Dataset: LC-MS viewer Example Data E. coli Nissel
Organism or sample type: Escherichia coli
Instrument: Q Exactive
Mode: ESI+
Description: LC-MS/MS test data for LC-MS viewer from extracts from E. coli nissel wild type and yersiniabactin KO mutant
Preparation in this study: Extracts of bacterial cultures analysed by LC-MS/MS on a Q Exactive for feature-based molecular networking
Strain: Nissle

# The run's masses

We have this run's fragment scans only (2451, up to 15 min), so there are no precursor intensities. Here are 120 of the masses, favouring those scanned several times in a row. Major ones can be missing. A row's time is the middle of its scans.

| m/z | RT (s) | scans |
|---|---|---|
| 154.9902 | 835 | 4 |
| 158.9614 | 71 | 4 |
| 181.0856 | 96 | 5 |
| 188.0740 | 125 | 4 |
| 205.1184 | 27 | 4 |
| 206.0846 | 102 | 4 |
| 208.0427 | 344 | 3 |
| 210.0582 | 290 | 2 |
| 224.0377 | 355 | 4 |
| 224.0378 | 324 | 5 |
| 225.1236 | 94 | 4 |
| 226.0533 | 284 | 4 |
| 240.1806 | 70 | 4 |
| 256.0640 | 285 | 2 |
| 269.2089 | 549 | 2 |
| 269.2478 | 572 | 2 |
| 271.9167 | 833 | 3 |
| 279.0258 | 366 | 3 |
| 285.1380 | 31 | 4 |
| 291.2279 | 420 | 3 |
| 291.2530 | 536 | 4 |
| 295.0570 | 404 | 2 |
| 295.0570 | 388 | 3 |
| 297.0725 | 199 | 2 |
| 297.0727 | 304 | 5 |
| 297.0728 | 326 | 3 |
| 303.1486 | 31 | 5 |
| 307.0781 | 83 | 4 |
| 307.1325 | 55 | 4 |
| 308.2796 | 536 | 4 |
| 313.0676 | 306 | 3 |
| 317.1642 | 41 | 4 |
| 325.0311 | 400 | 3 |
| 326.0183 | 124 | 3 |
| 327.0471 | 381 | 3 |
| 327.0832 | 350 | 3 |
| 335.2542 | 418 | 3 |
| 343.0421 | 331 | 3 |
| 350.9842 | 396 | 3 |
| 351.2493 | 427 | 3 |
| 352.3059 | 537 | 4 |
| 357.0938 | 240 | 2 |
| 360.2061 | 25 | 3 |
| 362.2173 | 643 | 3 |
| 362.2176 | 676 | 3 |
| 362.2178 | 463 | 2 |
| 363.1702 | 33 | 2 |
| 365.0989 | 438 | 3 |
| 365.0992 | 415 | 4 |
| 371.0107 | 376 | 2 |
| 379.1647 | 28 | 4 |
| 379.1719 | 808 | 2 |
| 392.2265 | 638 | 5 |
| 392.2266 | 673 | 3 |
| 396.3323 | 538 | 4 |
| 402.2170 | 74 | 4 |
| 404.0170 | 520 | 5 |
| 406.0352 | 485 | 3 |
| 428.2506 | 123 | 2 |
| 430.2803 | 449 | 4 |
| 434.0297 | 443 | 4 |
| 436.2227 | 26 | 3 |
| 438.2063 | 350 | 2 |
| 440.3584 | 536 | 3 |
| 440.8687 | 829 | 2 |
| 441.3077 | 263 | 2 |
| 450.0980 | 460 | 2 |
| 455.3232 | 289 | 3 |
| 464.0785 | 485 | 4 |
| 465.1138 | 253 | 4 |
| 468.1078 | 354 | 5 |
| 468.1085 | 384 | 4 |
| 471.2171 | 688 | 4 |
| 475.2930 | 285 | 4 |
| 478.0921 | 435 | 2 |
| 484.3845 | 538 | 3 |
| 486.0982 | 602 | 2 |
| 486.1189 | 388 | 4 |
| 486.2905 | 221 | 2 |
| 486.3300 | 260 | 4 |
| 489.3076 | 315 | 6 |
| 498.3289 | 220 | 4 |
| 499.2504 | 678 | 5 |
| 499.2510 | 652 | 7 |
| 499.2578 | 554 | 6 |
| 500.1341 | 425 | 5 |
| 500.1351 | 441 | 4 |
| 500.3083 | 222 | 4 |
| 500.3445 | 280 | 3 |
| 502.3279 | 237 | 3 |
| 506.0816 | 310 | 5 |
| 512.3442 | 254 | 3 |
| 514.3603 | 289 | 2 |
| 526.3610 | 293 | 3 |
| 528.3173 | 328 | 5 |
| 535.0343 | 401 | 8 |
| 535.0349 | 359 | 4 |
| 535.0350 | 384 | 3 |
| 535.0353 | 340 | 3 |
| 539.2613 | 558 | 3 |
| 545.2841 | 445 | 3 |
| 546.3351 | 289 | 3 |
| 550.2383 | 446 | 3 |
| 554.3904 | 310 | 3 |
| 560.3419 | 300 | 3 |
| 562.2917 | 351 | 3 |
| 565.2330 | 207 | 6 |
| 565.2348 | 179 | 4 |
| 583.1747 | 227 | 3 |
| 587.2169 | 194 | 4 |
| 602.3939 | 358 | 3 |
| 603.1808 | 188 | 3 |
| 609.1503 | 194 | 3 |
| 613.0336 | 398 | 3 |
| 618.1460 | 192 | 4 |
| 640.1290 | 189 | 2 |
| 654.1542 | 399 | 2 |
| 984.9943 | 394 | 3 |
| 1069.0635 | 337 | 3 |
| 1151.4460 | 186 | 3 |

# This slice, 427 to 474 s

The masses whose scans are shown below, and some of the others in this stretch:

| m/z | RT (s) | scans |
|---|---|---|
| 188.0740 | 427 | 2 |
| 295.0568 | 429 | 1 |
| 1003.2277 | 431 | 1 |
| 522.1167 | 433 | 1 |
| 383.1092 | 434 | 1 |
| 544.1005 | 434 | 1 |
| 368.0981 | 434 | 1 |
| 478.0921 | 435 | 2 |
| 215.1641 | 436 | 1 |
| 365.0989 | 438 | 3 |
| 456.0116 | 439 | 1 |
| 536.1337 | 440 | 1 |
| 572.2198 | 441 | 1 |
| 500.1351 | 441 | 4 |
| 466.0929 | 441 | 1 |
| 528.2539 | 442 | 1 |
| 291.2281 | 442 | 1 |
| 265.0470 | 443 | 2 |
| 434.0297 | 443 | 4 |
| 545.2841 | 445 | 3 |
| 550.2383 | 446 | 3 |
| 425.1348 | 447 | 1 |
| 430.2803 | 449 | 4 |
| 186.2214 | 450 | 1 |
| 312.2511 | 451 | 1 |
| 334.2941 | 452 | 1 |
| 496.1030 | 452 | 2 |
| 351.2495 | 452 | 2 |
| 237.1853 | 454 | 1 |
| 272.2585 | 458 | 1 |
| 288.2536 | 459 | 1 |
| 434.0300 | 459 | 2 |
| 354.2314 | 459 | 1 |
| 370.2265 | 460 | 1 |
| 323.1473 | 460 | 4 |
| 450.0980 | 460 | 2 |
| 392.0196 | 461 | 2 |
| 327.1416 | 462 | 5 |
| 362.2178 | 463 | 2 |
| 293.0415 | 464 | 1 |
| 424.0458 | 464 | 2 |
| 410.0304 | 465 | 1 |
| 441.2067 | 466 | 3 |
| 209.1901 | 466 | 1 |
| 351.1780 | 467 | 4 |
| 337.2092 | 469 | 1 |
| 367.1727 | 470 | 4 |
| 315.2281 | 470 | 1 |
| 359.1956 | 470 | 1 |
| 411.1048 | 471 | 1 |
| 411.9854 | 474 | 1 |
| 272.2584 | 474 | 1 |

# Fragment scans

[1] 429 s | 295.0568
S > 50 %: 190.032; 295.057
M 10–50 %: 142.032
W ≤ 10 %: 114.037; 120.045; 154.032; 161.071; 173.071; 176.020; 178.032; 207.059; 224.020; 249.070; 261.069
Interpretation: Likely formula C13H14N2O2S2 ([M+H]+, ion C13H15N2O2S2+). Estimated probability 0.95.
Ranked candidates for C13H14N2O2S2 [M+H]+: O=CC1CSC(C2CSC(c3ccccc3O)=N2)N1 (in silico), p=0.20; not listed, p=0.80
Fragment ions: 114.037 C5H8NS+; 142.032 C6H8NOS+; 173.071 C10H9N2O+; 176.020 C6H10NOS2+; 190.032 C10H8NOS+; 295.057 C13H15N2O2S2+ (precursor)

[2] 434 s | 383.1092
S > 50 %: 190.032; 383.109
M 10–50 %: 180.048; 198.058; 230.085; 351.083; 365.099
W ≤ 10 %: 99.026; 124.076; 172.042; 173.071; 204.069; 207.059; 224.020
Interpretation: Likely formula C17H22N2O4S2 ([M+H]+, ion C17H23N2O4S2+). Estimated probability 0.99.
Ranked candidates for C17H22N2O4S2 [M+H]+: COC(=O)CCC(O)C1CSC(C2CSC(c3ccccc3O)=N2)N1 (in silico), p=0.11; COC(=O)C(C)C(O)C1CSC(C2CSC(c3ccccc3O)=N2)N1 (in silico), p=0.07; not listed, p=0.82
Fragment ions: 124.076 C7H10NO+; 173.071 C10H9N2O+; 180.048 C9H10NOS+; 190.032 C10H8NOS+; 198.058 C9H12NO2S+; 204.069 C8H14NO3S+; 230.085 C10H16NO3S+; 351.083 C16H19N2O3S2+ loss of CH4O; 365.099 C17H21N2O3S2+ loss of H2O; 383.109 C17H23N2O4S2+ (precursor)

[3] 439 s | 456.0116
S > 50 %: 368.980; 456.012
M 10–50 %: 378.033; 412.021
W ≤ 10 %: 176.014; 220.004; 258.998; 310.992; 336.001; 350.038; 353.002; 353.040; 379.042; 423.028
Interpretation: Likely formula C18H15N3O4S3 ([M+Na]+, ion C18H15N3NaO4S3+). Another ion of the same compound would help confirm this. Estimated probability 0.74.
Fragment ions: 258.998 C10H8N2NaOS2+; 310.992 C13H8N2NaO2S2+; 350.038 C16H13N3NaOS2+; 353.002 C15H10N2NaO3S2+; 368.980 C15H10N2NaO2S3+ loss of C3H5NO2; 378.033 C17H13N3NaO2S2+ loss of CH2O2S; 379.042 C17H14N3NaO2S2+•; 412.021 C17H15N3NaO2S3+ loss of CO2; 456.012 C18H15N3NaO4S3+ (precursor)

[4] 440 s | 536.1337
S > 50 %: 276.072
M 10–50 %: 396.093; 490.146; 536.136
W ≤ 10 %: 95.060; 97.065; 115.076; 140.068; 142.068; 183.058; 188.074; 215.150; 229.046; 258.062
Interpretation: Formula candidates: C23H26N3O10S+, score 0.21.

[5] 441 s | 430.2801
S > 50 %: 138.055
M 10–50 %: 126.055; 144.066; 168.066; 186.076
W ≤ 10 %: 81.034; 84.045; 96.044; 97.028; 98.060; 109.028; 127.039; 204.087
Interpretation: Ion formula C22H40NO7+; adduct and structure open. Estimated probability 0.99. Likely class: Organooxygen compounds.
Ranked candidates for C22H41NO8 [M+H-H2O]+: CCCCCCCCCCCC(O)CC(=O)OC1C(O)C(CO)OC(O)C1NC(C)=O, p=0.09; not listed, p=0.91
Fragment ions: 96.044 C5H6NO+; 98.060 C5H8NO+; 126.055 C6H8NO2+; 138.055 C7H8NO2+; 144.066 C6H10NO3+; 168.066 C8H10NO3+; 186.076 C8H12NO4+

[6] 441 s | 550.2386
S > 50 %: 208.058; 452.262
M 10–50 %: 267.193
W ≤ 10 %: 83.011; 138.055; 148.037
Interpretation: Likely formula C22H42NO11P ([M+Na]+, ion C22H42NNaO11P+). Another ion of the same compound would help confirm this. Estimated probability 0.70.
Fragment ions: 208.058 C8H11NNaO4+; 267.193 C14H28NaO3+; 452.262 C22H39NNaO7+ loss of H3PO4

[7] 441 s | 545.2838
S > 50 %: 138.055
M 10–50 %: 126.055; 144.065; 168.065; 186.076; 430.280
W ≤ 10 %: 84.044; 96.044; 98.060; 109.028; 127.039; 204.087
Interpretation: Appears at about the same time as scan 6, and the two masses fit one molecule, C22H42NO11P, as [M+Na]+ there and [M+NH4]+ here. That would make the ion C22H46N2O11P+.
Ranked candidates for C22H42NO11P [M+NH4]+: CCCCCCCCCCCC(O)CC(=O)OC1C(O)C(CO)OC(OP(=O)(O)O)C1NC(C)=O, p=0.28; not listed, p=0.72
Fragment ions: 96.044 C5H6NO+; 98.060 C5H8NO+; 126.055 C6H8NO2+; 138.055 C7H8NO2+; 144.065 C6H10NO3+; 168.065 C8H10NO3+; 186.076 C8H12NO4+; 204.087 C8H14NO5+

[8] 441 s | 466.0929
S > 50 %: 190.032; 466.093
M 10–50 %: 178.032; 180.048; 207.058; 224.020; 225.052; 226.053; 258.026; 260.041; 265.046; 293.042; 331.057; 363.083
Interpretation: Formula candidates: C19H20N3O9S+, score 0.09.

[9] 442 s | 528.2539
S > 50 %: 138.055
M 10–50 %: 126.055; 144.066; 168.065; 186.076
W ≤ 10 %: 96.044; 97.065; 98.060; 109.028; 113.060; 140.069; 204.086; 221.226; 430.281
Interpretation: Tentative composition C22H43NO11P+. Another ion of the same compound would help confirm this. Estimated probability 0.58.
Fragment ions: 96.044 C5H6NO+; 126.055 C6H8NO2+; 138.055 C7H8NO2+; 144.066 C6H10NO3+; 168.065 C8H10NO3+; 186.076 C8H12NO4+; 204.086 C8H14NO5+

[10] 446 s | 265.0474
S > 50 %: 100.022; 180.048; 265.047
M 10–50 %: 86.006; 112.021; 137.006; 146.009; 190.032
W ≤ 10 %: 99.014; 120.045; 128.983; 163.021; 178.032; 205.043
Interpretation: Likely formula C12H12N2OS2 ([M+H]+, ion C12H13N2OS2+). Estimated probability 0.98. Likely class: Phenols.
Ranked candidates for C12H12N2OS2 [M+H]+: Oc1ccccc1C1=NC(C2N=CCS2)CS1 (in silico), p=0.15; not listed, p=0.85
Fragment ions: 86.006 C3H4NS+; 100.022 C4H6NS+; 112.021 C5H6NS+; 120.045 C7H6NO+; 128.983 C5H5S2+; 137.006 C7H5OS+; 146.009 C5H8NS2+; 163.021 C9H7OS+; 178.032 C9H8NOS+ loss of C3H5NS; 180.048 C9H10NOS+ loss of C3H3NS; 190.032 C10H8NOS+ loss of C2H5NS; 205.043 C10H9N2OS+ loss of C2H4S; 265.047 C12H13N2OS2+ (precursor)

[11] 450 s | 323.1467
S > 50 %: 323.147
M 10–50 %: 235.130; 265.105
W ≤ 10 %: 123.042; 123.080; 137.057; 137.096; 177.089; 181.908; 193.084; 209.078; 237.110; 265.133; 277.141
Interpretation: Ion formula C15H24NaO6+; adduct and structure open. May be an in-source fragment. Estimated probability 0.96.
Fragment ions: 123.042 C5H8NaO2+; 123.080 C8H11O+; 137.057 C6H10NaO2+; 137.096 C9H13O+; 177.089 C9H14NaO2+; 193.084 C9H14NaO3+; 209.078 C9H14NaO4+; 235.130 C12H20NaO3+ loss of C3H4O3; 237.110 C11H18NaO4+ loss of C4H6O2; 265.105 C12H18NaO5+ loss of C3H6O; 277.141 C14H22NaO4+ loss of CH2O2; 323.147 C15H24NaO6+ (precursor)

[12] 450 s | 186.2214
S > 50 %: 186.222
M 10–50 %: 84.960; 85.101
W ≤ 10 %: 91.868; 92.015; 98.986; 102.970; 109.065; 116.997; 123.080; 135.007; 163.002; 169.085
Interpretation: Ion formula C12H28N+; adduct and structure open.

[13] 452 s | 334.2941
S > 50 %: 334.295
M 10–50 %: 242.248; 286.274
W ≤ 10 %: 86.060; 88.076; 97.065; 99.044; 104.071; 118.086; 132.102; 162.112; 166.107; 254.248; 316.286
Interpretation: Ion formula C18H40NO4+; adduct and structure open. Estimated probability 0.99. Likely class: Organonitrogen compounds.
Fragment ions: 86.060 C4H8NO+; 88.076 C4H10NO+; 97.065 C6H9O+; 104.071 C4H10NO2+; 132.102 C6H14NO2+; 162.112 C7H16NO3+; 166.107 C6H16NO4+; 242.248 C15H32NO+ loss of C3H8O3; 254.248 C16H32NO+; 286.274 C17H36NO2+ loss of CH4O2; 316.286 C18H38NO3+ loss of H2O; 334.295 C18H40NO4+ (precursor)

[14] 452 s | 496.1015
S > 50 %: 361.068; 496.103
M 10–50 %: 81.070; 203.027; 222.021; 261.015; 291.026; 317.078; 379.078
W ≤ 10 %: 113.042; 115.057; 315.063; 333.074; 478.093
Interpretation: Tentative composition C21H26N3O5S3+. Estimated probability 0.69.
Fragment ions: 81.070 C6H9+; 113.042 C6H9S+; 115.057 C6H11S+; 203.027 C10H7N2OS+; 222.021 C10H8NO3S+; 261.015 C12H9N2OS2+; 291.026 C13H11N2O2S2+; 315.063 C16H15N2OS2+; 317.078 C16H17N2OS2+; 361.068 C17H17N2O3S2+; 379.078 C17H19N2O4S2+; 478.093 C21H24N3O4S3+ loss of H2O; 496.103 C21H26N3O5S3+ (precursor)

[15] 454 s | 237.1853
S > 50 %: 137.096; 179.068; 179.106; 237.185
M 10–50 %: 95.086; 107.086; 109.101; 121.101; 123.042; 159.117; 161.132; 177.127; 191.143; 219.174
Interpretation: Ion formula C15H25O2+; adduct and structure open. Estimated probability 1.00.
Fragment ions: 95.086 C7H11+; 107.086 C8H11+; 109.101 C8H13+; 121.101 C9H13+; 137.096 C9H13O+; 159.117 C12H15+; 161.132 C12H17+ loss of C3H8O2; 177.127 C12H17O+ loss of C3H8O; 179.106 C11H15O2+ loss of C4H10; 191.143 C13H19O+ loss of C2H6O; 219.174 C15H23O+ loss of H2O; 237.185 C15H25O2+ (precursor)

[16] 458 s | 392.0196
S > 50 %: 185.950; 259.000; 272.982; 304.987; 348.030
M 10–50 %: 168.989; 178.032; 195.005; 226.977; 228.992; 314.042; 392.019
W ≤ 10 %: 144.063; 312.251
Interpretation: Tentative composition C16H14N3O3S3+. Estimated probability 0.58.
Ranked candidates for C16H13N3O3S3 [M+H]+: O=C(O)C1CSC(c2csc(C3CSC(c4ccccc4O)=N3)n2)=N1 (in silico), p=0.18; not listed, p=0.82
Fragment ions: 168.989 C6H5N2S2+; 178.032 C9H8NOS+; 195.005 C8H7N2S2+; 226.977 C8H7N2S3+; 228.992 C8H9N2S3+; 259.000 C12H7N2OS2+; 272.982 C9H9N2O2S3+; 304.987 C13H9N2OS3+ loss of C3H5NO2; 314.042 C15H12N3OS2+ loss of CH2O2S; 348.030 C15H14N3OS3+ loss of CO2; 392.019 C16H14N3O3S3+ (precursor)

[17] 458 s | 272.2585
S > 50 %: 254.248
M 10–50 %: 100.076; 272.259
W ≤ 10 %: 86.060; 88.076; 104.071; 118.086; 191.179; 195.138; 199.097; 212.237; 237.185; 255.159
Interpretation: Likely formula C16H33NO2 ([M+H]+, ion C16H34NO2+). Estimated probability 0.80.
Ranked candidates for C16H33NO2 [M+H]+: CCCCCCCCCCCCN1CCOC(O)C1 (in silico), p=0.11; not listed, p=0.89
Fragment ions: 86.060 C4H8NO+; 100.076 C5H10NO+; 254.248 C16H32NO+ loss of H2O; 272.259 C16H34NO2+ (precursor)

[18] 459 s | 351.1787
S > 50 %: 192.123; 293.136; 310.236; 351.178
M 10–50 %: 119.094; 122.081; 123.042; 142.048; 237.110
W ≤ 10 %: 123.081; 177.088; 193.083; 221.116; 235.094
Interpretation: Tentative composition C17H28NaO6+. This scan alone may not settle the call.

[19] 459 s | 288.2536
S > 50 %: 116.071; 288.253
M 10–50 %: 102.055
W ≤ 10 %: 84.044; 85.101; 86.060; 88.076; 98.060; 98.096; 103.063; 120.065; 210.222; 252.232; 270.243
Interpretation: [M+H]+ of C16H33NO3; a weak lead is 2-(dodecylamino)-3-hydroxybutanoic acid, CCCCCCCCCCCCNC(C(=O)O)C(C)O or something close to it. Estimated probability 0.59.
Fragment ions: 102.055 C4H8NO2+; 116.071 C5H10NO2+; 210.222 C14H28N+ loss of C2H6O3; 270.243 C16H32NO2+ loss of H2O; 288.253 C16H34NO3+ (precursor)

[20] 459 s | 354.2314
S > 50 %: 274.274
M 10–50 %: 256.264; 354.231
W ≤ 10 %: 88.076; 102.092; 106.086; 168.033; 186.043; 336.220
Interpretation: Likely formula C16H35NO5S ([M+H]+, ion C16H36NO5S+). Estimated probability 0.85. Likely class: Organic sulfuric acids and derivatives.
Ranked candidates for C16H35NO5S [M+H]+: CCCCCCCCCCCCN(CCO)CCOS(=O)(=O)O (in silico), p=0.14; not listed, p=0.86
Fragment ions: 88.076 C4H10NO+; 106.086 C4H12NO2+; 256.264 C16H34NO+ loss of H2O4S; 274.274 C16H36NO2+ loss of SO3; 354.231 C16H36NO5S+ (precursor)

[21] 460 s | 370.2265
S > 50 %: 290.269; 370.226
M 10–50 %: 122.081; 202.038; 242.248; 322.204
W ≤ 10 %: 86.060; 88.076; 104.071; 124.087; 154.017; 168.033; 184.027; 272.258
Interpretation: Likely formula C16H35NO6S ([M+H]+, ion C16H36NO6S+). Estimated probability 0.89. Likely class: Organic sulfuric acids and derivatives.
Ranked candidates for C16H35NO6S [M+H]+: CCCCCCCCCCCC[N+]([O-])(CCO)CCOS(=O)(=O)O (in silico), p=0.22; not listed, p=0.78
Fragment ions: 86.060 C4H8NO+; 88.076 C4H10NO+; 104.071 C4H10NO2+; 122.081 C4H12NO3+; 154.017 C3H8NO4S+; 168.033 C4H10NO4S+; 184.027 C4H10NO5S+; 202.038 C4H12NO6S+; 242.248 C15H32NO+; 290.269 C16H36NO3+ loss of SO3; 322.204 C15H32NO4S+ loss of CH4O2; 370.226 C16H36NO6S+ (precursor)

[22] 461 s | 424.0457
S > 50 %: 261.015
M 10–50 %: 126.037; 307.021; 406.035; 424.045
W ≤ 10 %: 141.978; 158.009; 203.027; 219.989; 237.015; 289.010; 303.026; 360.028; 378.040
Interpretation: Likely formula C17H17N3O4S3 ([M+H]+, ion C17H18N3O4S3+). Estimated probability 0.98. Likely class: Carboxylic acids and derivatives.
Fragment ions: 126.037 C6H8NS+; 141.978 C5H4NS2+; 158.009 C6H8NS2+; 203.027 C10H7N2OS+; 219.989 C10H6NOS2+; 261.015 C12H9N2OS2+; 289.010 C13H9N2O2S2+; 303.026 C14H11N2O2S2+; 307.021 C13H11N2O3S2+; 360.028 C16H14N3OS3+ loss of CH2O2 + H2O; 378.040 C16H16N3O2S3+ loss of CH2O2; 406.035 C17H16N3O3S3+ loss of H2O; 424.045 C17H18N3O4S3+ (precursor)

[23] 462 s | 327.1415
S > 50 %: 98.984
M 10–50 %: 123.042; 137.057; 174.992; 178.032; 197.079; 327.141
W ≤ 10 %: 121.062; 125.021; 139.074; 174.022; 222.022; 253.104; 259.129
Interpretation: Likely formula C14H24O7 ([M+Na]+, ion C14H24NaO7+). This scan alone may not settle the call. Estimated probability 0.73.
Fragment ions: 121.062 C6H10NaO+; 123.042 C5H8NaO2+; 125.021 C4H6NaO3+; 137.057 C6H10NaO2+; 139.074 C6H12NaO2+; 197.079 C8H14NaO4+; 327.141 C14H24NaO7+ (precursor)

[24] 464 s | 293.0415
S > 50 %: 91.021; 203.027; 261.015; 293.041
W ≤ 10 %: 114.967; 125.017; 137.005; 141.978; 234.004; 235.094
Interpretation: Likely formula C13H12N2O2S2 ([M+H]+, ion C13H13N2O2S2+). Estimated probability 0.86.
Ranked candidates for C13H12N2O2S2 [M+H]+: COC1CSC(c2csc(-c3ccccc3O)n2)=N1 (in silico), p=0.13; not listed, p=0.87
Fragment ions: 91.021 C3H7OS+; 141.978 C5H4NS2+; 203.027 C10H7N2OS+ loss of C3H6OS; 234.004 C11H8NOS2+ loss of C2H5NO; 261.015 C12H9N2OS2+ loss of CH4O; 293.041 C13H13N2O2S2+ (precursor)

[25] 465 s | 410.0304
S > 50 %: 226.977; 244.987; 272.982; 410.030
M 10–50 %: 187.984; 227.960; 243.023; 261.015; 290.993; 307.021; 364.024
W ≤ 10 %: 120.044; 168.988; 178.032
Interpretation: Mass differences fit CH2O2 to 364.024. Formula candidates: C15H12N3O9S+, score 0.17.

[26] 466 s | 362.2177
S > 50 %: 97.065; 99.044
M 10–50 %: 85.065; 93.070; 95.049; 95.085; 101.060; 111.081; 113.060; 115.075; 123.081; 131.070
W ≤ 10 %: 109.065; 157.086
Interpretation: Likely formula C17H28O7 ([M+NH4]+, ion C17H32NO7+). Estimated probability 0.78.
Fragment ions: 85.065 C5H9O+; 93.070 C7H9+; 95.049 C6H7O+; 95.085 C7H11+; 97.065 C6H9O+; 99.044 C5H7O2+; 101.060 C5H9O2+; 109.065 C7H9O+; 111.081 C7H11O+; 113.060 C6H9O2+; 115.075 C6H11O2+; 123.081 C8H11O+; 131.070 C6H11O3+; 157.086 C8H13O3+

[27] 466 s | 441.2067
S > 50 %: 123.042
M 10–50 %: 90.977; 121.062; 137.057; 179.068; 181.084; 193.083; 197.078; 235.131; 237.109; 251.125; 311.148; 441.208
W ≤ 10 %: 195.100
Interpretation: Reads as magnesium adduct ion (MgC17H34N2O8Na+). Estimated probability 0.56.

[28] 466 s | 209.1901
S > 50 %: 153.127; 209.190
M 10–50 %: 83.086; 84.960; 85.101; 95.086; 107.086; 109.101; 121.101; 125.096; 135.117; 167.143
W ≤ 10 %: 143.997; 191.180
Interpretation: Ion formula C14H25O+; adduct and structure open. Estimated probability 1.00.
Fragment ions: 83.086 C6H11+; 85.101 C6H13+; 95.086 C7H11+; 107.086 C8H11+; 109.101 C8H13+; 121.101 C9H13+ loss of C5H12O; 125.096 C8H13O+ loss of C6H12; 135.117 C10H15+ loss of C4H10O; 153.127 C10H17O+ loss of C4H8; 167.143 C11H19O+ loss of C3H6; 191.180 C14H23+ loss of H2O; 209.190 C14H25O+ (precursor)

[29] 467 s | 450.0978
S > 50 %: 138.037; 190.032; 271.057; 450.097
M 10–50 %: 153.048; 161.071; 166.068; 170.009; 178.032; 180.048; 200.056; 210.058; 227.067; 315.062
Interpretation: Tentative composition C20H24N3O3S3+. Estimated probability 0.61.
Fragment ions: 138.037 C7H8NS+; 153.048 C7H9N2S+; 161.071 C9H9N2O+; 166.068 C9H12NS+; 170.009 C7H8NS2+; 178.032 C9H8NOS+; 180.048 C9H10NOS+; 190.032 C10H8NOS+; 200.056 C9H14NS2+; 210.058 C10H12NO2S+; 227.067 C10H15N2S2+; 315.062 C16H15N2OS2+; 450.097 C20H24N3O3S3+ (precursor)

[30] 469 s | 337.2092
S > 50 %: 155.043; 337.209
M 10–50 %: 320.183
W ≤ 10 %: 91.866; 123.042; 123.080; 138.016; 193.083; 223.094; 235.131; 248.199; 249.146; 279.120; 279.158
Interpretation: [M+Na]+ of C16H30N2O4; probably Asn-C12:0, CCCCCCCCCCCC(=O)NC(CC(N)=O)C(=O)O or a near isomer. Estimated probability 0.79. Likely class: Carboxylic acids and derivatives.
Ranked candidates for C16H30N2O4 [M+Na]+: Asn-C12:0, CCCCCCCCCCCC(=O)NC(CC(N)=O)C(=O)O, p=0.16; not listed, p=0.84
Fragment ions: 123.042 C5H8NaO2+; 123.080 C8H11O+; 138.016 C4H5NNaO3+; 155.043 C4H8N2NaO3+; 223.094 C10H16NaO4+; 320.183 C16H27NNaO4+ loss of NH3; 337.209 C16H30N2NaO4+ (precursor)

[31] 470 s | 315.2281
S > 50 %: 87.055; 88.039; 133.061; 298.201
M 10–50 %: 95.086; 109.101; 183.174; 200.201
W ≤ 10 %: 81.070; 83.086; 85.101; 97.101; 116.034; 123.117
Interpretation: Appears at about the same time as scan 30, and the two masses fit one molecule, C16H30N2O4, as [M+Na]+ there and [M+H]+ here. That would make the ion C16H31N2O4+.
Fragment ions: 81.070 C6H9+; 83.086 C6H11+; 85.101 C6H13+; 87.055 C3H7N2O+; 88.039 C3H6NO2+; 95.086 C7H11+; 109.101 C8H13+; 116.034 C4H6NO3+; 133.061 C4H9N2O3+; 183.174 C12H23O+; 200.201 C12H26NO+; 298.201 C16H28NO4+ loss of NH3

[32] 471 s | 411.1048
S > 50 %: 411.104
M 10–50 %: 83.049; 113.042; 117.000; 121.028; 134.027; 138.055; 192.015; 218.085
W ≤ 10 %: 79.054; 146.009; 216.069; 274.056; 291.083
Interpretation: Tentative composition C18H23N2O5S2+. Estimated probability 0.59.
Fragment ions: 79.054 C6H7+; 83.049 C5H7O+; 113.042 C6H9S+; 117.000 C4H5O2S+; 121.028 C7H5O2+; 134.027 C4H8NO2S+; 138.055 C7H8NO2+; 192.015 C6H10NO2S2+; 216.069 C9H14NO3S+; 218.085 C9H16NO3S+; 274.056 C11H16NO3S2+; 291.083 C11H19N2O3S2+; 411.104 C18H23N2O5S2+ (precursor)

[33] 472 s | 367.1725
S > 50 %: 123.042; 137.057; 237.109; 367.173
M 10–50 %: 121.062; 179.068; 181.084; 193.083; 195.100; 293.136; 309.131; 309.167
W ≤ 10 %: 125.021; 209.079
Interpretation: Likely formula C17H28O7 ([M+Na]+, ion C17H28NaO7+). Estimated probability 0.83.
Fragment ions: 121.062 C6H10NaO+; 123.042 C5H8NaO2+; 125.021 C4H6NaO3+; 137.057 C6H10NaO2+; 179.068 C8H12NaO3+; 181.084 C8H14NaO3+; 193.083 C9H14NaO3+; 195.100 C9H16NaO3+; 209.079 C9H14NaO4+; 237.109 C11H18NaO4+; 293.136 C14H22NaO5+ loss of C3H6O2; 309.131 C14H22NaO6+ loss of C3H6O; 309.167 C15H26NaO5+ loss of C2H2O2; 367.173 C17H28NaO7+ (precursor)

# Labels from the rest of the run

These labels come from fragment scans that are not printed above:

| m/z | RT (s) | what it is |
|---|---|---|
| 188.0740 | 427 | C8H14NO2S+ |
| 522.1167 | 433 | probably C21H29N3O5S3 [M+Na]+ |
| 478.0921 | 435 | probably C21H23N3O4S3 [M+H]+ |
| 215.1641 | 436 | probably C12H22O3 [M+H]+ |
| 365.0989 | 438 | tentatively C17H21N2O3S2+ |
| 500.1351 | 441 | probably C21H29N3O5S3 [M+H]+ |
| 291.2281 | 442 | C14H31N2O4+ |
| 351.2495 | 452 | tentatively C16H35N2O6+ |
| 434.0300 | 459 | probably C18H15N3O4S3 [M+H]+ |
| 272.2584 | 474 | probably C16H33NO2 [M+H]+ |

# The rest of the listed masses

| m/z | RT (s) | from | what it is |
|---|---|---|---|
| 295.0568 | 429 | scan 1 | probably C13H14N2O2S2 [M+H]+ |
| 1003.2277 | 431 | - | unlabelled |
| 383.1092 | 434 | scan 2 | probably C17H22N2O4S2 [M+H]+ |
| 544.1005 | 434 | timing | probably [M+2Na-H]+ of the molecule that gives 522.1167 (C21H29N3O5S3) |
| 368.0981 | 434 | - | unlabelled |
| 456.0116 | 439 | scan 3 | probably C18H15N3O4S3 [M+Na]+ |
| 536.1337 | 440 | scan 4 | unlabelled |
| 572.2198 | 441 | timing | probably [M+2Na-H]+ of the molecule that gives 545.2841 (C22H42NO11P) |
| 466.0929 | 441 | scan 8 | unlabelled |
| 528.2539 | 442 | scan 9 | tentatively C22H43NO11P+ |
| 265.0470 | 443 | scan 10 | probably C12H12N2OS2 [M+H]+ |
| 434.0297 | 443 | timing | probably [M+H]+ of the molecule that gives 456.0116 (C18H15N3O4S3) |
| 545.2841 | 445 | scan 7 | probably C22H42NO11P [M+NH4]+ |
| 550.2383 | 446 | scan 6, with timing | probably [M+Na]+ of the molecule that gives 545.2841 (C22H42NO11P) |
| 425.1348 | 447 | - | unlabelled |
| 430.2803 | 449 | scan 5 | C22H40NO7+ |
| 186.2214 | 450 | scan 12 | probably C12H28N+ |
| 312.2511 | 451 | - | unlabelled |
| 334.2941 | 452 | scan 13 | C18H40NO4+ |
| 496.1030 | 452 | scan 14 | tentatively C21H26N3O5S3+ |
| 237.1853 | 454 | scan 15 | C15H25O2+ |
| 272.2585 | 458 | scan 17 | probably C16H33NO2 [M+H]+ |
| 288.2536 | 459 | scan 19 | tentatively 2-(dodecylamino)-3-hydroxybutanoic acid or an isomer, C16H33NO3 [M+H]+ |
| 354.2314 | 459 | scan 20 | probably C16H35NO5S [M+H]+ |
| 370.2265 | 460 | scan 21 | probably C16H35NO6S [M+H]+ |
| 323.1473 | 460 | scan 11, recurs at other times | C15H24NaO6+ (perhaps background, or a peak's tail) |
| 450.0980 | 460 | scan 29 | tentatively C20H24N3O3S3+ |
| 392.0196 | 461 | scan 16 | tentatively C16H14N3O3S3+ |
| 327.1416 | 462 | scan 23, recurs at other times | probably C14H24O7 [M+Na]+ (perhaps background, or a peak's tail) |
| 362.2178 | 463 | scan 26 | probably C17H28O7 [M+NH4]+ |
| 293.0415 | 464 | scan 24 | probably C13H12N2O2S2 [M+H]+ |
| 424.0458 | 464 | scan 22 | probably C17H17N3O4S3 [M+H]+ |
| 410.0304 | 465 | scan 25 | unlabelled |
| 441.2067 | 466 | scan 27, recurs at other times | probably a magnesium adduct ion (perhaps background, or a peak's tail) |
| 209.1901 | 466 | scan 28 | C14H25O+ |
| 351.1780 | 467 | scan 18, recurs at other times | tentatively C17H28NaO6+ (perhaps background, or a peak's tail) |
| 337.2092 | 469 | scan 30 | likely Asn-C12:0 or an isomer, C16H30N2O4 [M+Na]+ |
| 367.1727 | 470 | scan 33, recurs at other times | probably C17H28O7 [M+Na]+ (perhaps background, or a peak's tail) |
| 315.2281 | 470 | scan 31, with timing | probably [M+H]+ of the molecule that gives 337.2092 (likely Asn-C12:0 or an isomer) |
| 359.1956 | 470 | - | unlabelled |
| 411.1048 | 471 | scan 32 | tentatively C18H23N2O5S2+ |
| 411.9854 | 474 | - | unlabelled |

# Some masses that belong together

- At 433 s, 2 masses probably come from one molecule, C21H29N3O5S3: 522.1167 [M+Na]+ and 544.1005 [M+2Na-H]+.
- At 439 s, 2 masses probably come from one molecule, C18H15N3O4S3: 456.0116 [M+Na]+ and 434.0297 [M+H]+.
- At 445 s, 3 masses probably come from one molecule, C22H42NO11P: 545.2841 [M+NH4]+, 550.2383 [M+Na]+ and 572.2198 [M+2Na-H]+.
- At 469 s, 2 masses probably come from one molecule, likely Asn-C12:0 or an isomer (C16H30N2O4): 337.2092 [M+Na]+ and 315.2281 [M+H]+.